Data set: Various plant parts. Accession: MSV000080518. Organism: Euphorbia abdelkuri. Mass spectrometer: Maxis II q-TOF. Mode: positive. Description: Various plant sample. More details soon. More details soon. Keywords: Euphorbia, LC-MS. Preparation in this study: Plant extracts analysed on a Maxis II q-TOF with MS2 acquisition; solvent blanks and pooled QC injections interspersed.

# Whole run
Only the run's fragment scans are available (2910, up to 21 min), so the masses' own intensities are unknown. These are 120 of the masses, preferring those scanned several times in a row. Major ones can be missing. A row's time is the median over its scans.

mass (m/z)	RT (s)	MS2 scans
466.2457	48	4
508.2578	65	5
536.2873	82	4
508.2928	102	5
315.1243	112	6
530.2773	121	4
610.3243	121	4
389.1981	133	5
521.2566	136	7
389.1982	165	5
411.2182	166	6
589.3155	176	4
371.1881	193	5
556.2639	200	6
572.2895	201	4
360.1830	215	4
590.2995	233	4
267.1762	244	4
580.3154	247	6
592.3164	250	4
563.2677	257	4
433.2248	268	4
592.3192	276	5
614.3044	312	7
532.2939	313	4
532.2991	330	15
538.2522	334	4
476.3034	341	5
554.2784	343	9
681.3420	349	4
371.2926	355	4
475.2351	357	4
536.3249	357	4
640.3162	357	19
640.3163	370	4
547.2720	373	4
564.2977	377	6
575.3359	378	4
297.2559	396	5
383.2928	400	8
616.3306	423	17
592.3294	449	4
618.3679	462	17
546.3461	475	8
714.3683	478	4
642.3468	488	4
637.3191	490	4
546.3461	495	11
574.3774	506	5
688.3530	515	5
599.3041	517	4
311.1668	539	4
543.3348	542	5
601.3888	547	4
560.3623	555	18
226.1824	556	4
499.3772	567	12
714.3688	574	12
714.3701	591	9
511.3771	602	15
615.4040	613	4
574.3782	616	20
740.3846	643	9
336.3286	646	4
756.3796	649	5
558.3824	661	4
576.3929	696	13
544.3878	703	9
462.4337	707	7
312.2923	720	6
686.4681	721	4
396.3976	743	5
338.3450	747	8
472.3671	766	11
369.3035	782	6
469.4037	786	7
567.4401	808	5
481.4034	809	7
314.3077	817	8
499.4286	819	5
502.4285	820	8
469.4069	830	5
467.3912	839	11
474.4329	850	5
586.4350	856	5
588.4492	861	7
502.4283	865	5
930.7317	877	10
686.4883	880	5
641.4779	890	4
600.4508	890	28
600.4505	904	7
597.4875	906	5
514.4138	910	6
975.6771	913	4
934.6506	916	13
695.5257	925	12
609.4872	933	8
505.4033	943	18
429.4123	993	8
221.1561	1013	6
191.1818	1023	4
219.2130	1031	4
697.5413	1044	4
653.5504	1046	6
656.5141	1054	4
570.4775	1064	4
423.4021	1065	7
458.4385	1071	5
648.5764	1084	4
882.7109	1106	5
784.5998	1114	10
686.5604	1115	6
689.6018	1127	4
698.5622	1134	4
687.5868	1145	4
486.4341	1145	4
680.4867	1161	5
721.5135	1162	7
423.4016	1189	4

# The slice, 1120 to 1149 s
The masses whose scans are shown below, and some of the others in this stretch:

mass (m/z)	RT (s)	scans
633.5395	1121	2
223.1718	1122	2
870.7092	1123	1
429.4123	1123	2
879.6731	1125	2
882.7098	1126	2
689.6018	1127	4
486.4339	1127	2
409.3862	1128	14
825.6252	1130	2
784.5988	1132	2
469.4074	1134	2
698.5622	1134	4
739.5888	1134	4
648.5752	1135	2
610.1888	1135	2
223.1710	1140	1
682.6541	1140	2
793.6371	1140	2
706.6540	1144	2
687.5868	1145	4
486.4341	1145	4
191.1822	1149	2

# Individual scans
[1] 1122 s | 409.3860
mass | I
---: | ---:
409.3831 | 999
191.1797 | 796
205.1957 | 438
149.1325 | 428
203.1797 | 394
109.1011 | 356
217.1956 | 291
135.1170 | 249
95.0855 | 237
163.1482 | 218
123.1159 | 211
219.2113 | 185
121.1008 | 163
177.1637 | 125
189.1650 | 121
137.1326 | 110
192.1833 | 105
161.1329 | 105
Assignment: Tentative composition C30H49+. This scan alone may not settle the call. Estimated probability 0.79.
Peak formulas, by exact mass: 409.3831 C30H49+ precursor; 219.2113 C16H27+; 217.1956 C16H25+; 205.1957 C15H25+; 203.1797 C15H23+; 191.1797 C14H23+; 189.1650 C14H21+; 177.1637 C13H21+; 163.1482 C12H19+; 161.1329 C12H17+; 149.1325 C11H17+; 137.1326 C10H17+; 135.1170 C10H15+; 123.1159 C9H15+; 121.1008 C9H13+; 109.1011 C8H13+; 95.0855 C7H11+

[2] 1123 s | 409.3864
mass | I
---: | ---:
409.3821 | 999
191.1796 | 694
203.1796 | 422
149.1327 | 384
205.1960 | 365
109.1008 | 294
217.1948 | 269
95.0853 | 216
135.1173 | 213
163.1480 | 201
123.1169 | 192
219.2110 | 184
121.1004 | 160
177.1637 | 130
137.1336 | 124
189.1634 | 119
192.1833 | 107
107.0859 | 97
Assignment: Tentative composition C30H49+. This scan alone may not settle the call. Estimated probability 0.76.
Peak formulas, by exact mass: 409.3821 C30H49+ precursor; 219.2110 C16H27+; 217.1948 C16H25+; 205.1960 C15H25+; 203.1796 C15H23+; 191.1796 C14H23+; 189.1634 C14H21+; 177.1637 C13H21+; 163.1480 C12H19+; 149.1327 C11H17+; 137.1336 C10H17+; 135.1173 C10H15+; 123.1169 C9H15+; 121.1004 C9H13+; 109.1008 C8H13+; 107.0859 C8H11+; 95.0853 C7H11+

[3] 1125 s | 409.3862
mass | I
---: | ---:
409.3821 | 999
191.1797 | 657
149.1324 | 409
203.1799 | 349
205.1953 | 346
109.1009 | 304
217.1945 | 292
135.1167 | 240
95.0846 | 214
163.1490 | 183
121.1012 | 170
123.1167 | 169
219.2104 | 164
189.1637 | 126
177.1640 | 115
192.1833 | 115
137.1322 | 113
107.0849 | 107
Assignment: Tentative composition C30H49+. This scan alone may not settle the call. Estimated probability 0.77.
Peak formulas, by exact mass: 409.3821 C30H49+ precursor; 219.2104 C16H27+; 217.1945 C16H25+; 205.1953 C15H25+; 203.1799 C15H23+; 191.1797 C14H23+; 189.1637 C14H21+; 177.1640 C13H21+; 163.1490 C12H19+; 149.1324 C11H17+; 137.1322 C10H17+; 135.1167 C10H15+; 123.1167 C9H15+; 121.1012 C9H13+; 109.1009 C8H13+; 107.0849 C8H11+; 95.0846 C7H11+

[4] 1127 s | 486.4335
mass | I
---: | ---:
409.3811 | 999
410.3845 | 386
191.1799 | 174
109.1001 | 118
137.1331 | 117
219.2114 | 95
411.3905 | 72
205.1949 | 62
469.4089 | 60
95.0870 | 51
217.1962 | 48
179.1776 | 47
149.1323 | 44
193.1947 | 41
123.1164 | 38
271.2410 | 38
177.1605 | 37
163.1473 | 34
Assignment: Ion C32H56NO2+, likely [M+NH4]+ of C32H52O2; structure open. Estimated probability 0.93. Likely class: Prenol lipids.
Peak formulas, by exact mass: 409.3811 C30H49+; 219.2114 C16H27+; 217.1962 C16H25+; 205.1949 C15H25+; 193.1947 C14H25+; 191.1799 C14H23+; 179.1776 C13H23+; 149.1323 C11H17+; 137.1331 C10H17+; 109.1001 C8H13+; 95.0870 C7H11+
Ranked candidates for C32H52O2 [M+NH4]+: lupeol acetate, C=C(C)C1CCC2(C)CCC3(C)C(CCC4C5(C)CCC(OC(C)=O)C(C)(C)C5CCC43C)C12, p=0.19; taraxasterol acetate, C=C1CCC2(C)CCC3(C)C(CCC4C5(C)CCC(OC(C)=O)C(C)(C)C5CCC43C)C2C1C, p=0.12; Germanicol acetate, CC(=O)OC1CCC2(C)C(CCC3(C)C2CCC2C4=CC(C)(C)CCC4(C)CCC23C)C1(C)C, p=0.09; not listed, p=0.60

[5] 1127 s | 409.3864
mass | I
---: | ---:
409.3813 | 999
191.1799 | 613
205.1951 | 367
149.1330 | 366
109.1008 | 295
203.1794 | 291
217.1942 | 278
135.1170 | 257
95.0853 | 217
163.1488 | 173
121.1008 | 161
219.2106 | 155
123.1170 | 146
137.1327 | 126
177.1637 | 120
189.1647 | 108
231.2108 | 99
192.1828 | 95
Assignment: Tentative composition C30H49+. This scan alone may not settle the call. Estimated probability 0.87.
Peak formulas, by exact mass: 409.3813 C30H49+ precursor; 231.2108 C17H27+; 219.2106 C16H27+; 217.1942 C16H25+; 205.1951 C15H25+; 203.1794 C15H23+; 191.1799 C14H23+; 189.1647 C14H21+; 177.1637 C13H21+; 163.1488 C12H19+; 149.1330 C11H17+; 137.1327 C10H17+; 135.1170 C10H15+; 123.1170 C9H15+; 121.1008 C9H13+; 109.1008 C8H13+; 95.0853 C7H11+

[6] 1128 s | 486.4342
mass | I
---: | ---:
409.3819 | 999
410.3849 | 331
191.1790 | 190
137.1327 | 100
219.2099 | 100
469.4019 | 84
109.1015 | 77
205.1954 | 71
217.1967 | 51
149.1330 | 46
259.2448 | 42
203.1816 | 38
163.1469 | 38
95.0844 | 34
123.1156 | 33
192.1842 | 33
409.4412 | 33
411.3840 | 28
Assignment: Ion C32H56NO2+, likely [M+NH4]+ of C32H52O2; structure open. Estimated probability 0.94. Likely class: Prenol lipids.
Peak formulas, by exact mass: 469.4019 C32H53O2+; 409.3819 C30H49+; 219.2099 C16H27+; 217.1967 C16H25+; 205.1954 C15H25+; 191.1790 C14H23+; 149.1330 C11H17+; 137.1327 C10H17+; 109.1015 C8H13+
Ranked candidates for C32H52O2 [M+NH4]+: lupeol acetate, C=C(C)C1CCC2(C)CCC3(C)C(CCC4C5(C)CCC(OC(C)=O)C(C)(C)C5CCC43C)C12, p=0.19; taraxasterol acetate, C=C1CCC2(C)CCC3(C)C(CCC4C5(C)CCC(OC(C)=O)C(C)(C)C5CCC43C)C2C1C, p=0.12; Germanicol acetate, CC(=O)OC1CCC2(C)C(CCC3(C)C2CCC2C4=CC(C)(C)CCC4(C)CCC23C)C1(C)C, p=0.09; not listed, p=0.60

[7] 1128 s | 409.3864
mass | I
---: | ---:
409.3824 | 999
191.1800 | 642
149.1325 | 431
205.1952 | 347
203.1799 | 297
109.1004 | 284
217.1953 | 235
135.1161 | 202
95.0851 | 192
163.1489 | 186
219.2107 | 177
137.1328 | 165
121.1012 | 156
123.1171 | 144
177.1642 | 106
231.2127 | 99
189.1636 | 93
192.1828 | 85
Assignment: Tentative composition C30H49+. This scan alone may not settle the call. Estimated probability 0.89.
Peak formulas, by exact mass: 409.3824 C30H49+ precursor; 231.2127 C17H27+; 219.2107 C16H27+; 217.1953 C16H25+; 205.1952 C15H25+; 203.1799 C15H23+; 191.1800 C14H23+; 189.1636 C14H21+; 177.1642 C13H21+; 163.1489 C12H19+; 149.1325 C11H17+; 137.1328 C10H17+; 135.1161 C10H15+; 123.1171 C9H15+; 121.1012 C9H13+; 109.1004 C8H13+; 95.0851 C7H11+

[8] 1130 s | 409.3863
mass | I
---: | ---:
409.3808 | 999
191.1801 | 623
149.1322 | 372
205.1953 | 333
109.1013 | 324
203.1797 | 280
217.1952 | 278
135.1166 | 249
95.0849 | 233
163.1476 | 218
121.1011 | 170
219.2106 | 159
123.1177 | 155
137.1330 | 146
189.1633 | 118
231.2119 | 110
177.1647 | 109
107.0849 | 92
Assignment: The ion is C30H49+. This scan alone may not settle the call. Estimated probability 0.91.
Peak formulas, by exact mass: 409.3808 C30H49+ precursor; 231.2119 C17H27+; 219.2106 C16H27+; 217.1952 C16H25+; 205.1953 C15H25+; 203.1797 C15H23+; 191.1801 C14H23+; 189.1633 C14H21+; 177.1647 C13H21+; 163.1476 C12H19+; 149.1322 C11H17+; 137.1330 C10H17+; 135.1166 C10H15+; 123.1177 C9H15+; 121.1011 C9H13+; 109.1013 C8H13+; 107.0849 C8H11+; 95.0849 C7H11+

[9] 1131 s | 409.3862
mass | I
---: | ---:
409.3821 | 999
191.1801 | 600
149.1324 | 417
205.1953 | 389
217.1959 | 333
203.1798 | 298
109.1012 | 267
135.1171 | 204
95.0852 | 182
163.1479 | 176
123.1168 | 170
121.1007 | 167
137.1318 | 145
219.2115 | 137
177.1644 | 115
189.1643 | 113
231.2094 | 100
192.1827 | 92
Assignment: The ion is C30H49+. This scan alone may not settle the call. Estimated probability 0.93.
Peak formulas, by exact mass: 409.3821 C30H49+ precursor; 231.2094 C17H27+; 219.2115 C16H27+; 217.1959 C16H25+; 205.1953 C15H25+; 203.1798 C15H23+; 191.1801 C14H23+; 189.1643 C14H21+; 177.1644 C13H21+; 163.1479 C12H19+; 149.1324 C11H17+; 137.1318 C10H17+; 135.1171 C10H15+; 123.1168 C9H15+; 121.1007 C9H13+; 109.1012 C8H13+; 95.0852 C7H11+

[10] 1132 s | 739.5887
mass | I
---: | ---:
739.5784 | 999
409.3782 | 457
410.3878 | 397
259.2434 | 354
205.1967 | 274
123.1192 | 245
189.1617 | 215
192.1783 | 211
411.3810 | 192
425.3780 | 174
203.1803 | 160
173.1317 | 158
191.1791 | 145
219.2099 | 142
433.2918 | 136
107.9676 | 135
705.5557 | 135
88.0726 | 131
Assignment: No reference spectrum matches. Formula: undetermined.

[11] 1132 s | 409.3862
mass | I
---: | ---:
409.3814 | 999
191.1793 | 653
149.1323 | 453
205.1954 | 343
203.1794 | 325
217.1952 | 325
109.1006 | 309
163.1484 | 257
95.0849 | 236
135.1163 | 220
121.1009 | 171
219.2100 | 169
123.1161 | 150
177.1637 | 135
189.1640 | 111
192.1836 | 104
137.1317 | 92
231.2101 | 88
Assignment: The ion is C30H49+. This scan alone may not settle the call. Estimated probability 0.92.
Peak formulas, by exact mass: 409.3814 C30H49+ precursor; 231.2101 C17H27+; 219.2100 C16H27+; 217.1952 C16H25+; 205.1954 C15H25+; 203.1794 C15H23+; 191.1793 C14H23+; 189.1640 C14H21+; 177.1637 C13H21+; 163.1484 C12H19+; 149.1323 C11H17+; 137.1317 C10H17+; 135.1163 C10H15+; 123.1161 C9H15+; 121.1009 C9H13+; 109.1006 C8H13+; 95.0849 C7H11+

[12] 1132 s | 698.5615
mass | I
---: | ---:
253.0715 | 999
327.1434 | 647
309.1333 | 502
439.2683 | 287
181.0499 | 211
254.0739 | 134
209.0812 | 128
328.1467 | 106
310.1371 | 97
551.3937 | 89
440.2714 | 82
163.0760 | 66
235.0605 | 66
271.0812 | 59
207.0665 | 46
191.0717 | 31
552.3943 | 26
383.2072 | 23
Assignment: Ion C40H76NO8+, likely [M+NH4]+ of C40H72O8; structure open. Estimated probability 0.85.
Peak formulas, by exact mass: 327.1434 C16H23O7+; 309.1333 C16H21O6+; 271.0812 C12H15O7+; 253.0715 C12H13O6+; 235.0605 C12H11O5+; 209.0812 C11H13O4+; 207.0665 C11H11O4+; 181.0499 C9H9O4+; 163.0760 C10H11O2+

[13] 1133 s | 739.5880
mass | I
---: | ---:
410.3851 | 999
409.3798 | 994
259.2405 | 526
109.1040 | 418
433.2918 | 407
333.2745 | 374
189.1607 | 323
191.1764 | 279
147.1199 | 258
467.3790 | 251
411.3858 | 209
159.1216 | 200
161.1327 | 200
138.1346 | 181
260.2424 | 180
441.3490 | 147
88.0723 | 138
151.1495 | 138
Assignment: Tentative composition C42H79N2O8+. This ion alone may not settle the call. Estimated probability 0.62.
Peak formulas, by exact mass: 467.3790 C27H51N2O4+; 433.2918 C21H41N2O7+; 409.3798 C25H49N2O2+; 191.1764 C9H23N2O2+; 189.1607 C9H21N2O2+; 161.1327 C12H17+; 151.1495 C11H19+

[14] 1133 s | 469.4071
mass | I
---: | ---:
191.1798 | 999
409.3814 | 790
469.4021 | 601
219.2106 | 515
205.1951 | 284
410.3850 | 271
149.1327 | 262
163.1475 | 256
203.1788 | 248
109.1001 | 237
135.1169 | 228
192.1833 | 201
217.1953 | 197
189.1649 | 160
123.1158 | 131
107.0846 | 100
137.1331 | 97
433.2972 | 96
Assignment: The ion is C32H53O2+. Estimated probability 0.93. Likely class: Prenol lipids. This scan alone may not settle the call.
Peak formulas, by exact mass: 469.4021 C32H53O2+ precursor; 409.3814 C30H49+; 219.2106 C16H27+; 217.1953 C16H25+; 205.1951 C15H25+; 203.1788 C15H23+; 191.1798 C14H23+; 189.1649 C14H21+; 163.1475 C12H19+; 149.1327 C11H17+; 137.1331 C10H17+; 135.1169 C10H15+; 123.1158 C9H15+; 109.1001 C8H13+; 107.0846 C8H11+
Ranked candidates for C32H52O2 [M+H]+: beta-amyrin acetate, CC(=O)OC1CCC2(C)C(CCC3(C)C2CC=C2C4CC(C)(C)CCC4(C)CCC23C)C1(C)C, p=0.06; CC(=O)OC1CCC2(C)C(CCC3(C)C2CC=C2C4C(C)C(C)CCC4(C)CCC23C)C1(C)C, p=0.05; not listed, p=0.89

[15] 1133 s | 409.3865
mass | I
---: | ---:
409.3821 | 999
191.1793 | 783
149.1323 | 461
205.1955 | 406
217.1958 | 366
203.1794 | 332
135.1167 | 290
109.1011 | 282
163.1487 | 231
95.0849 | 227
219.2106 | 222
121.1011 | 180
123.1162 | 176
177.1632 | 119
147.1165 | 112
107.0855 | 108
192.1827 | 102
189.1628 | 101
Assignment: The ion is C30H49+. This scan alone may not settle the call. Estimated probability 0.91.
Peak formulas, by exact mass: 409.3821 C30H49+ precursor; 219.2106 C16H27+; 217.1958 C16H25+; 205.1955 C15H25+; 203.1794 C15H23+; 191.1793 C14H23+; 189.1628 C14H21+; 177.1632 C13H21+; 163.1487 C12H19+; 149.1323 C11H17+; 147.1165 C11H15+; 135.1167 C10H15+; 123.1162 C9H15+; 121.1011 C9H13+; 109.1011 C8H13+; 107.0855 C8H11+; 95.0849 C7H11+

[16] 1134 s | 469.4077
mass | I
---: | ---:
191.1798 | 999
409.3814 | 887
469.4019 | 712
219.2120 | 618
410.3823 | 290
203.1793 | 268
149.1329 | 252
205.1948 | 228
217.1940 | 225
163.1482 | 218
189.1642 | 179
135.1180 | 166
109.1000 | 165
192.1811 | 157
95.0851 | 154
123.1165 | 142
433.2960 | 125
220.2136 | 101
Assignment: The ion is C32H53O2+. This scan alone may not settle the call. Estimated probability 0.96.
Peak formulas, by exact mass: 469.4019 C32H53O2+ precursor; 409.3814 C30H49+; 219.2120 C16H27+; 217.1940 C16H25+; 205.1948 C15H25+; 203.1793 C15H23+; 191.1798 C14H23+; 189.1642 C14H21+; 163.1482 C12H19+; 149.1329 C11H17+; 135.1180 C10H15+; 123.1165 C9H15+; 109.1000 C8H13+; 95.0851 C7H11+
Ranked candidates for C32H52O2 [M+H]+: beta-amyrin acetate, CC(=O)OC1CCC2(C)C(CCC3(C)C2CC=C2C4CC(C)(C)CCC4(C)CCC23C)C1(C)C, p=0.06; CC(=O)OC1CCC2(C)C(CCC3(C)C2CC=C2C4C(C)C(C)CCC4(C)CCC23C)C1(C)C, p=0.06; not listed, p=0.88

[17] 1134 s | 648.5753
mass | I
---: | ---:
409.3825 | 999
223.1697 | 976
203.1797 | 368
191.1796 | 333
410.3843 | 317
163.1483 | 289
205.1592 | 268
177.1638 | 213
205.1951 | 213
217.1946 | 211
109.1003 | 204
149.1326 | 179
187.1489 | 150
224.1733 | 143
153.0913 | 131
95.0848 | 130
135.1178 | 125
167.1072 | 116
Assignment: Tentative composition C44H74NO2+. Estimated probability 0.65.
Peak formulas, by exact mass: 409.3825 C30H49+; 223.1697 C14H23O2+; 217.1946 C16H25+; 205.1951 C15H25+; 205.1592 C14H21O+; 203.1797 C15H23+; 191.1796 C14H23+; 187.1489 C14H19+; 177.1638 C13H21+; 167.1072 C10H15O2+; 163.1483 C12H19+; 153.0913 C9H13O2+; 149.1326 C11H17+; 135.1178 C10H15+; 109.1003 C8H13+; 95.0848 C7H11+

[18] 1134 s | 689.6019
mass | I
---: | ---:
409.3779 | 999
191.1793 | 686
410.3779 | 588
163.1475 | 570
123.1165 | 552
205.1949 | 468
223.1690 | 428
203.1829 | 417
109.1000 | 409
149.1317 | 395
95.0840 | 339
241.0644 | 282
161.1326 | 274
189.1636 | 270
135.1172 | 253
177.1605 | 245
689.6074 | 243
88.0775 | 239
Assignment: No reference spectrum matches. Formula: undetermined. Low-mass fragments fit 135.1172 C10H15+.

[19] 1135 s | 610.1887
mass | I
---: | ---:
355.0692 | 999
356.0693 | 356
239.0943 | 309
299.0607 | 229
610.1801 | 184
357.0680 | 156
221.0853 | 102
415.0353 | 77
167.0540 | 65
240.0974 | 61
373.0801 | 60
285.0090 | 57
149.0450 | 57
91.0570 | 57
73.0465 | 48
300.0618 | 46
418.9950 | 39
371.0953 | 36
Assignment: Likely siloxane background ion. Estimated probability 0.95.

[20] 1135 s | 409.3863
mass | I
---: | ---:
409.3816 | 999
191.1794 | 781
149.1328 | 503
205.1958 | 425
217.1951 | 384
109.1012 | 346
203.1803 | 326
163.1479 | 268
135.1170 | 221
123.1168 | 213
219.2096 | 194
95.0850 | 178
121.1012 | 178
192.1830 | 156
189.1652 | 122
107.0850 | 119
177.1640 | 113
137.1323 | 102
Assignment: Tentative composition C30H49+. This scan alone may not settle the call. Estimated probability 0.86.
Peak formulas, by exact mass: 409.3816 C30H49+ precursor; 219.2096 C16H27+; 217.1951 C16H25+; 205.1958 C15H25+; 203.1803 C15H23+; 191.1794 C14H23+; 189.1652 C14H21+; 177.1640 C13H21+; 163.1479 C12H19+; 149.1328 C11H17+; 137.1323 C10H17+; 135.1170 C10H15+; 123.1168 C9H15+; 121.1012 C9H13+; 109.1012 C8H13+; 107.0850 C8H11+; 95.0850 C7H11+

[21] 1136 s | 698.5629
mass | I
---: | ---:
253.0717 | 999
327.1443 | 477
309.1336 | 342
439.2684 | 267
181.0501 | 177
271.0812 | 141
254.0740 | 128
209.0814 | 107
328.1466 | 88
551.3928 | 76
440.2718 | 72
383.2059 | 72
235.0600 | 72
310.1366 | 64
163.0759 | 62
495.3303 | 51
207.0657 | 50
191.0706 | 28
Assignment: Ion C40H76NO8+, likely [M+NH4]+ of C40H72O8; structure open. Estimated probability 0.85.
Peak formulas, by exact mass: 383.2059 C20H31O7+; 327.1443 C16H23O7+; 309.1336 C16H21O6+; 271.0812 C12H15O7+; 253.0717 C12H13O6+; 235.0600 C12H11O5+; 209.0814 C11H13O4+; 207.0657 C11H11O4+; 181.0501 C9H9O4+; 163.0759 C10H11O2+

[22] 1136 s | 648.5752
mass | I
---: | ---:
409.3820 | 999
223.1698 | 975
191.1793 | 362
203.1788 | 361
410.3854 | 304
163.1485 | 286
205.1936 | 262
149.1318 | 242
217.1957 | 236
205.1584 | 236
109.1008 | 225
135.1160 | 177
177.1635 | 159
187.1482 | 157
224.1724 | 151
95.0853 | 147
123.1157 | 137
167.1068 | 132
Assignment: Tentative composition C44H74NO2+. Estimated probability 0.65.
Peak formulas, by exact mass: 409.3820 C30H49+; 223.1698 C14H23O2+; 217.1957 C16H25+; 205.1936 C15H25+; 205.1584 C14H21O+; 203.1788 C15H23+; 191.1793 C14H23+; 187.1482 C14H19+; 177.1635 C13H21+; 167.1068 C10H15O2+; 163.1485 C12H19+; 149.1318 C11H17+; 135.1160 C10H15+; 123.1157 C9H15+; 109.1008 C8H13+; 95.0853 C7H11+

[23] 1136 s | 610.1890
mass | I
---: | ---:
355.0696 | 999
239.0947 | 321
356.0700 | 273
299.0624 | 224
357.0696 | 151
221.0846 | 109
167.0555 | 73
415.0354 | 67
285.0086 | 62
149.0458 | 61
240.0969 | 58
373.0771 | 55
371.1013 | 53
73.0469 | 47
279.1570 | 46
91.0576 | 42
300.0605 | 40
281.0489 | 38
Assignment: Likely siloxane background ion. Estimated probability 0.95.

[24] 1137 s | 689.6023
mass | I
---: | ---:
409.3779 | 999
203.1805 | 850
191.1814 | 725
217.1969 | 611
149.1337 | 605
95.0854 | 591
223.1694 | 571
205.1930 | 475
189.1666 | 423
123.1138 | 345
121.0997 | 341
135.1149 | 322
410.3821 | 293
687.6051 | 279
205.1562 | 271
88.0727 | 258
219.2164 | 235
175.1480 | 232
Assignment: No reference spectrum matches. Formula: undetermined. Low-mass fragments fit 149.1337 C11H17+.

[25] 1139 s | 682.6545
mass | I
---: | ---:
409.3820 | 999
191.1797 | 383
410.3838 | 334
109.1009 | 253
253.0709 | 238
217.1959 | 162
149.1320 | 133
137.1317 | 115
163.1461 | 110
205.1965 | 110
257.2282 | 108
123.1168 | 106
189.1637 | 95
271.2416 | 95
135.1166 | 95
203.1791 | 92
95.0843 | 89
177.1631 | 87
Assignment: Ion C46H84NO2+, likely [M+NH4]+ of C46H80O2; structure open. Estimated probability 0.92.
Peak formulas, by exact mass: 409.3820 C30H49+; 271.2416 C20H31+; 257.2282 C19H29+; 217.1959 C16H25+; 205.1965 C15H25+; 203.1791 C15H23+; 191.1797 C14H23+; 189.1637 C14H21+; 177.1631 C13H21+; 163.1461 C12H19+; 149.1320 C11H17+; 137.1317 C10H17+; 135.1166 C10H15+; 123.1168 C9H15+; 109.1009 C8H13+; 95.0843 C7H11+

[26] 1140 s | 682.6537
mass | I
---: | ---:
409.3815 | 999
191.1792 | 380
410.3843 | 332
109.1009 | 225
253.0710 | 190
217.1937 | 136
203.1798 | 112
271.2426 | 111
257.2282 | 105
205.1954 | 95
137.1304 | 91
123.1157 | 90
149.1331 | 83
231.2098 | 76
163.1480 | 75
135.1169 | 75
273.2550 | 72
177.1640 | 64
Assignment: Ion C46H84NO2+, likely [M+NH4]+ of C46H80O2; structure open. Estimated probability 0.93.
Peak formulas, by exact mass: 409.3815 C30H49+; 273.2550 C20H33+; 271.2426 C20H31+; 257.2282 C19H29+; 231.2098 C17H27+; 217.1937 C16H25+; 205.1954 C15H25+; 203.1798 C15H23+; 191.1792 C14H23+; 177.1640 C13H21+; 163.1480 C12H19+; 149.1331 C11H17+; 137.1304 C10H17+; 135.1169 C10H15+; 123.1157 C9H15+; 109.1009 C8H13+

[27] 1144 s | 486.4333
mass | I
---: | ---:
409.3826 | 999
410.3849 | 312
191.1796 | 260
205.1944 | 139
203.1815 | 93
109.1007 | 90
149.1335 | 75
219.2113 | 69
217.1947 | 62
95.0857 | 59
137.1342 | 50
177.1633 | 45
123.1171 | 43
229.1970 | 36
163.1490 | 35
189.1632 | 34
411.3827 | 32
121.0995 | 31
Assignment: Ion C32H56NO2+, likely [M+NH4]+ of C32H52O2; structure open. Estimated probability 0.93. Likely class: Prenol lipids.
Peak formulas, by exact mass: 409.3826 C30H49+; 219.2113 C16H27+; 217.1947 C16H25+; 205.1944 C15H25+; 191.1796 C14H23+; 177.1633 C13H21+; 149.1335 C11H17+; 123.1171 C9H15+; 109.1007 C8H13+; 95.0857 C7H11+
Ranked candidates for C32H52O2 [M+NH4]+: lupeol acetate, C=C(C)C1CCC2(C)CCC3(C)C(CCC4C5(C)CCC(OC(C)=O)C(C)(C)C5CCC43C)C12, p=0.19; taraxasterol acetate, C=C1CCC2(C)CCC3(C)C(CCC4C5(C)CCC(OC(C)=O)C(C)(C)C5CCC43C)C2C1C, p=0.12; Germanicol acetate, CC(=O)OC1CCC2(C)C(CCC3(C)C2CCC2C4=CC(C)(C)CCC4(C)CCC23C)C1(C)C, p=0.09; not listed, p=0.60

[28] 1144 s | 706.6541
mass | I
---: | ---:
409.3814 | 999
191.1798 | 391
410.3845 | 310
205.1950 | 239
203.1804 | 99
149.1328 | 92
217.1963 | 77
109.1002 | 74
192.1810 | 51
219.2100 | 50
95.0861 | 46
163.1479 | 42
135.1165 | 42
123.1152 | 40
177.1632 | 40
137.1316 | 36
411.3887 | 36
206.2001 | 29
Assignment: Ion C48H84NO2+, likely [M+NH4]+ of C48H80O2; structure open. Estimated probability 0.98.
Peak formulas, by exact mass: 409.3814 C30H49+; 219.2100 C16H27+; 217.1963 C16H25+; 205.1950 C15H25+; 203.1804 C15H23+; 191.1798 C14H23+; 163.1479 C12H19+; 149.1328 C11H17+; 135.1165 C10H15+; 123.1152 C9H15+; 109.1002 C8H13+; 95.0861 C7H11+
Ranked candidates for C48H80O2 [M+NH4]+: CCCCCC=CCC=CCCCCCCCC(=O)OC1CCC2(C)C3=C(CCC2C1(C)C)C1(C)CCC(C(C)CCC=C(C)C)C1(C)CC3, p=0.36; C=C(C)C1CCC2(C)CCC3(C)C(CCC4C5(C)CCC(OC(=O)CC=CCCCCCCCC=CCCCCC)C(C)(C)C5CCC43C)C12, p=0.10; not listed, p=0.54

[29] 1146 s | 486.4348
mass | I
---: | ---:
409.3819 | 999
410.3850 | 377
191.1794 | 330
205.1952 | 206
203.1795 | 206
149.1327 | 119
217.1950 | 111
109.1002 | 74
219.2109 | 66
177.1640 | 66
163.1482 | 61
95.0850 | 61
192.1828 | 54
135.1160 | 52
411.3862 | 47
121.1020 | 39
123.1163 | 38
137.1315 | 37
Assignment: Ion C32H56NO2+, likely [M+NH4]+ of C32H52O2; structure open. Estimated probability 0.92. Likely class: Prenol lipids.
Peak formulas, by exact mass: 409.3819 C30H49+; 219.2109 C16H27+; 217.1950 C16H25+; 205.1952 C15H25+; 203.1795 C15H23+; 191.1794 C14H23+; 177.1640 C13H21+; 163.1482 C12H19+; 149.1327 C11H17+; 135.1160 C10H15+; 109.1002 C8H13+; 95.0850 C7H11+
Ranked candidates for C32H52O2 [M+NH4]+: lupeol acetate, C=C(C)C1CCC2(C)CCC3(C)C(CCC4C5(C)CCC(OC(C)=O)C(C)(C)C5CCC43C)C12, p=0.19; taraxasterol acetate, C=C1CCC2(C)CCC3(C)C(CCC4C5(C)CCC(OC(C)=O)C(C)(C)C5CCC43C)C2C1C, p=0.12; Germanicol acetate, CC(=O)OC1CCC2(C)C(CCC3(C)C2CCC2C4=CC(C)(C)CCC4(C)CCC23C)C1(C)C, p=0.09; not listed, p=0.60

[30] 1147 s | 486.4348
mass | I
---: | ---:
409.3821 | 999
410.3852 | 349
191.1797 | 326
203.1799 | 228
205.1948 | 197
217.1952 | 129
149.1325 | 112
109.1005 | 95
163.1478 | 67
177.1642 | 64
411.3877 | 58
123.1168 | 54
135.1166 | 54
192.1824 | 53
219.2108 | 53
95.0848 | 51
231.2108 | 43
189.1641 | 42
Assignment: Ion C32H56NO2+, likely [M+NH4]+ of C32H52O2; structure open. Estimated probability 0.92. Likely class: Prenol lipids.
Peak formulas, by exact mass: 409.3821 C30H49+; 231.2108 C17H27+; 219.2108 C16H27+; 217.1952 C16H25+; 205.1948 C15H25+; 203.1799 C15H23+; 191.1797 C14H23+; 189.1641 C14H21+; 177.1642 C13H21+; 163.1478 C12H19+; 149.1325 C11H17+; 135.1166 C10H15+; 123.1168 C9H15+; 109.1005 C8H13+; 95.0848 C7H11+
Ranked candidates for C32H52O2 [M+NH4]+: lupeol acetate, C=C(C)C1CCC2(C)CCC3(C)C(CCC4C5(C)CCC(OC(C)=O)C(C)(C)C5CCC43C)C12, p=0.19; taraxasterol acetate, C=C1CCC2(C)CCC3(C)C(CCC4C5(C)CCC(OC(C)=O)C(C)(C)C5CCC43C)C2C1C, p=0.12; Germanicol acetate, CC(=O)OC1CCC2(C)C(CCC3(C)C2CCC2C4=CC(C)(C)CCC4(C)CCC23C)C1(C)C, p=0.09; not listed, p=0.60

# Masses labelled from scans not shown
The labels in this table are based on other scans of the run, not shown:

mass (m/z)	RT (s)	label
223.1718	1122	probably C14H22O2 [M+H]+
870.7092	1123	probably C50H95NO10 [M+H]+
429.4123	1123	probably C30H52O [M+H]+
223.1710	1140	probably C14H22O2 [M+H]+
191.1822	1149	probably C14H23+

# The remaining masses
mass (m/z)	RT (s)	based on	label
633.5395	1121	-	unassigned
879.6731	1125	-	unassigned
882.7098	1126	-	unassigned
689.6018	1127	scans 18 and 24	unassigned
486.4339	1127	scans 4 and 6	probably C32H52O2 [M+NH4]+
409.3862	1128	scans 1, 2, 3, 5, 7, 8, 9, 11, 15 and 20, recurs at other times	tentatively C30H49+ (perhaps background, or a peak's tail)
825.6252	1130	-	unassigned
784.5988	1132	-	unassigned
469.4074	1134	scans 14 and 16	probably C32H53O2+
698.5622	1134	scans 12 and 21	probably C40H72O8 [M+NH4]+
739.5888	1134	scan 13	tentatively C42H79N2O8+
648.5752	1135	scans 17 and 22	tentatively C44H74NO2+
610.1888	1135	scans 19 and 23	probably a siloxane background ion
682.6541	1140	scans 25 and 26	probably C46H80O2 [M+NH4]+
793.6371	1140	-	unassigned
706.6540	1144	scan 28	probably C48H80O2 [M+NH4]+
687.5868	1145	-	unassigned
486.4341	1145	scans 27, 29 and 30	probably C32H52O2 [M+NH4]+